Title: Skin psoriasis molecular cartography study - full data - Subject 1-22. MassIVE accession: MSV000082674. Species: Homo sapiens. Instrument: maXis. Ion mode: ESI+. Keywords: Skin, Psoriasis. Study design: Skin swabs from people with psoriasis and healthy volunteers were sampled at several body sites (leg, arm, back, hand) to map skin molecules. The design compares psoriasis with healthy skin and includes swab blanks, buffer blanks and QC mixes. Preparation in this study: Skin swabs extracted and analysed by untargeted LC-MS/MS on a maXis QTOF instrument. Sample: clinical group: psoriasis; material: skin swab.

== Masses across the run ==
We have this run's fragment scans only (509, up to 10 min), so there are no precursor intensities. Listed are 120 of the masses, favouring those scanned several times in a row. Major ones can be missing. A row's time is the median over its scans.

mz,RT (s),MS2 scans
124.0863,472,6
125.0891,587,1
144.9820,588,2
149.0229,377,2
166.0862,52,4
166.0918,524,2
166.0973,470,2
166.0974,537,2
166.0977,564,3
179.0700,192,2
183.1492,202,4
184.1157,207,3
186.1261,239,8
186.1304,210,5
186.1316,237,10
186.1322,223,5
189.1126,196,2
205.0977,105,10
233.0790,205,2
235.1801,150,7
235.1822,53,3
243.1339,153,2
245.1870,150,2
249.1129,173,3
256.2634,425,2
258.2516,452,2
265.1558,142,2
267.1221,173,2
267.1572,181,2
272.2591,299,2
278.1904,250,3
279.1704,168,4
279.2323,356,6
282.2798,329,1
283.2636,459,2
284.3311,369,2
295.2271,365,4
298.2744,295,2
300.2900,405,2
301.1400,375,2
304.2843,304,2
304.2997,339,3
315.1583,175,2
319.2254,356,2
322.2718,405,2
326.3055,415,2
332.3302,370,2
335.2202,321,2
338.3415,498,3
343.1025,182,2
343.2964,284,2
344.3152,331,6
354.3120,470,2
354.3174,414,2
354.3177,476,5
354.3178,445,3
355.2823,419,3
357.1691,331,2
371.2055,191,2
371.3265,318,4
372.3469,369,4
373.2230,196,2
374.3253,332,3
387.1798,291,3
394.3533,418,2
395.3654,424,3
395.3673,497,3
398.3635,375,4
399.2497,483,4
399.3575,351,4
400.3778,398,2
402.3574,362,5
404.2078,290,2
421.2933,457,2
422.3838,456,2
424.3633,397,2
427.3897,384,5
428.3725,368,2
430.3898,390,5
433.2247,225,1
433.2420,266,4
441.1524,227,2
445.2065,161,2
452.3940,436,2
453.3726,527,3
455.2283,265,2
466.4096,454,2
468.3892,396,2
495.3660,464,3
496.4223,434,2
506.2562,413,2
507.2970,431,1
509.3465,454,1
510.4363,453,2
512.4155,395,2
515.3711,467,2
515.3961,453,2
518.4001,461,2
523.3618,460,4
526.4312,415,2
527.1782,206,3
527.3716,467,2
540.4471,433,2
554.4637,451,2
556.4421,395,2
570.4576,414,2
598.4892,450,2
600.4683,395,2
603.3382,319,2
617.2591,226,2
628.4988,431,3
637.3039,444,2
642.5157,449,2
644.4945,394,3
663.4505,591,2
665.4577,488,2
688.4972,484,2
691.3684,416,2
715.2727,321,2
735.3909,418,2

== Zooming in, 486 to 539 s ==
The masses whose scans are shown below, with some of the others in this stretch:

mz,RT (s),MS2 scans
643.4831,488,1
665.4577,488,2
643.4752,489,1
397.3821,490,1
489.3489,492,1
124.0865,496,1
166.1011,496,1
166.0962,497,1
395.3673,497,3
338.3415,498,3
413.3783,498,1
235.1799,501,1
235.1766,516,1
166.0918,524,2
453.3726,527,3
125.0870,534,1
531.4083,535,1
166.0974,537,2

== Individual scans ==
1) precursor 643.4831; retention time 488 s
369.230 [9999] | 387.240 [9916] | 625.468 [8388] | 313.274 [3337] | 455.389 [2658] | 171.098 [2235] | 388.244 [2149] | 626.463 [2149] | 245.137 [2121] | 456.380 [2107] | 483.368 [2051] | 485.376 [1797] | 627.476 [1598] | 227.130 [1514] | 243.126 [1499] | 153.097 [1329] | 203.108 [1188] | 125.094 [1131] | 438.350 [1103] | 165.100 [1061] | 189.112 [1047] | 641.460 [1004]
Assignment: Ion formula probably C36H67O9+. This scan alone may not settle the call.

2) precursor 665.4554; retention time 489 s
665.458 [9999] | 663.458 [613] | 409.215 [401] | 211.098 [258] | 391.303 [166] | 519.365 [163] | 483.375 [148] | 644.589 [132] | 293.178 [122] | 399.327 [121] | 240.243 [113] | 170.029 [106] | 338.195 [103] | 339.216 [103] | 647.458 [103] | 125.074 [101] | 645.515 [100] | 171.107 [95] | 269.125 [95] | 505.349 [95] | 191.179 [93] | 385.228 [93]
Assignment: Composition C36H66NaO9+; not identified further. This ion alone may not settle the call.

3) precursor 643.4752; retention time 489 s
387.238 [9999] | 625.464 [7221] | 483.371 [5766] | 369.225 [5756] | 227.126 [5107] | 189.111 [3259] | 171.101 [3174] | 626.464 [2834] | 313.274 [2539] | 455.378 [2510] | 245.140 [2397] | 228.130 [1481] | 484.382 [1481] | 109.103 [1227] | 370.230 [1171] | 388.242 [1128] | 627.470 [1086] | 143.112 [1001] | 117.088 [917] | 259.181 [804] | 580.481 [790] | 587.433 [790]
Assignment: Ion formula probably C36H67O9+.
Fragment ions:
- 171.101: C9H15O3+
- 189.111: C9H17O4+
- 227.126: C12H19O4+
- 245.140: C12H21O5+
- 313.274: C19H37O3+
- 369.225: C20H33O6+
- 387.238: C20H35O7+
- 483.371: C28H51O6+ (C8H16O3 lost)
- 625.464: C36H65O8+ (H2O lost)

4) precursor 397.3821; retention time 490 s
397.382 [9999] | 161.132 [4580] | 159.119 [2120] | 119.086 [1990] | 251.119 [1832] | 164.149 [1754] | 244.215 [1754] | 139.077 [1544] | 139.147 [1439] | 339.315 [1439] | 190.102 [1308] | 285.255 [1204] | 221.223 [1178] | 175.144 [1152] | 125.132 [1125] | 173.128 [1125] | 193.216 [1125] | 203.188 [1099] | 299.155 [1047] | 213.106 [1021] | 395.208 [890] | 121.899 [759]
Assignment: Ion formula probably C29H49+. This scan alone may not settle the call.

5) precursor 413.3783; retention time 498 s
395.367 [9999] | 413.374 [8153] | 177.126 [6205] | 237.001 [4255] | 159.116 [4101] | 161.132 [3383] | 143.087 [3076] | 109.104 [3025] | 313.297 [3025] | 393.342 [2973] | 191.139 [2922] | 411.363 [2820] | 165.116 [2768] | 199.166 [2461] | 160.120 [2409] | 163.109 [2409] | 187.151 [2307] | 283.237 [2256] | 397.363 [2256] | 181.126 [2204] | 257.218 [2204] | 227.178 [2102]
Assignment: Mass differences fit H2O to 395.367. Small ions: 159.116 C12H15+.

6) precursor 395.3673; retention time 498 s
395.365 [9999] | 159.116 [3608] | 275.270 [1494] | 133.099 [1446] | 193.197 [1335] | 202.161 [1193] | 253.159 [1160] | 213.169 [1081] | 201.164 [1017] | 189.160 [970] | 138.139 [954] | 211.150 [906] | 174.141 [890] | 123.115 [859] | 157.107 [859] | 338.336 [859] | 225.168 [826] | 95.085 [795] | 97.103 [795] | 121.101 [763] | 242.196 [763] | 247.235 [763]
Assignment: Ion formula probably C29H47+. This scan alone may not settle the call.

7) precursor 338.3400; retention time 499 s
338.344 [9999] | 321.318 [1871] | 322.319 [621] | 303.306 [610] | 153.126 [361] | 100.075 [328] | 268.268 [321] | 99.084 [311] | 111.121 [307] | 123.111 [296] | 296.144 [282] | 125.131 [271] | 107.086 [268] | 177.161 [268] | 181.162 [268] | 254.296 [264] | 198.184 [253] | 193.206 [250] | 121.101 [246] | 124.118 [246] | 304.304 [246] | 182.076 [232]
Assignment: Ion formula probably C22H44NO+.

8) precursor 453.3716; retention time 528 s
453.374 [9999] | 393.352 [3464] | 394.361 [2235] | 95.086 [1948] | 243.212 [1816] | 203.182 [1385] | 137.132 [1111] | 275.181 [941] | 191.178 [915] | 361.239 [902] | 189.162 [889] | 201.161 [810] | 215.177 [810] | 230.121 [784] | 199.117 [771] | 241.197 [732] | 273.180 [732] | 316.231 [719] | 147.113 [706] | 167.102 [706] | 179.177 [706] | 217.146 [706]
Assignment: Composition C31H49O2+; not identified further.

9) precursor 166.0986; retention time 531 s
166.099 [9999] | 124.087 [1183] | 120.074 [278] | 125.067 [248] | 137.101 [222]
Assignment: Ion formula probably C8H12N3O+. This scan alone may not settle the call. (p = 0.63).
Fragment ions:
- 124.087: C6H10N3+ (C2H2O lost)
- 166.099: precursor
Candidates for C8H11N3O [M+H]+, with the chance of each:
- N-(2,5-dimethylpyrimidin-4-yl)acetamide, CC(=O)Nc1nc(C)ncc1C (in silico) 0.04
- N-(2,6-dimethylpyrimidin-4-yl)acetamide, CC(=O)Nc1cc(C)nc(C)n1 (in silico) 0.03
- N-(4,6-dimethylpyrimidin-2-yl)acetamide, CC(=O)Nc1nc(C)cc(C)n1 0.03
- none of these 0.90

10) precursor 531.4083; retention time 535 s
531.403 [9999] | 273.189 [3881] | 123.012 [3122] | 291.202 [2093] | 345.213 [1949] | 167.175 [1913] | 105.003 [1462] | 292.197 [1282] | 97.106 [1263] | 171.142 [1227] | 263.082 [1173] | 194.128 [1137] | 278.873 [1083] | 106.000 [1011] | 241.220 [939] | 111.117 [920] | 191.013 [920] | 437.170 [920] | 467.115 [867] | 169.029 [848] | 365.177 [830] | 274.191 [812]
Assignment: [M+H]+ of C30H58O5S; probably CCCCCCCCCCCCOC(=O)CCSCCC(=O)OCCCCCCC(O)CCCCC or a near isomer.

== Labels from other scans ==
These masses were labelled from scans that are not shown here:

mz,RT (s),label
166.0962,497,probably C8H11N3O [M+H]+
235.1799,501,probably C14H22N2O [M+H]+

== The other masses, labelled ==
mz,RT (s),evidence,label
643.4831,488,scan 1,tentatively C36H67O9+
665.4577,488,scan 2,probably C36H66NaO9+
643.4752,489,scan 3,tentatively C36H67O9+
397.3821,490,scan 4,tentatively C29H49+
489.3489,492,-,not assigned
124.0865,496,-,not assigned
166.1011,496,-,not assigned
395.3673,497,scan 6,tentatively C29H47+
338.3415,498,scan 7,tentatively C22H44NO+
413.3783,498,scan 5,not assigned
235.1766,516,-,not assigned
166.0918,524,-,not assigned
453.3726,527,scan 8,probably C31H49O2+
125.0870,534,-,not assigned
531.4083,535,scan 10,"likely CCCCCCCCCCCCOC(=O)CCSCCC(=O)OCCCCCCC(O)CCCCC or an isomer, C30H58O5S [M+H]+, usually a lab contaminant"
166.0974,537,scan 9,tentatively C8H12N3O+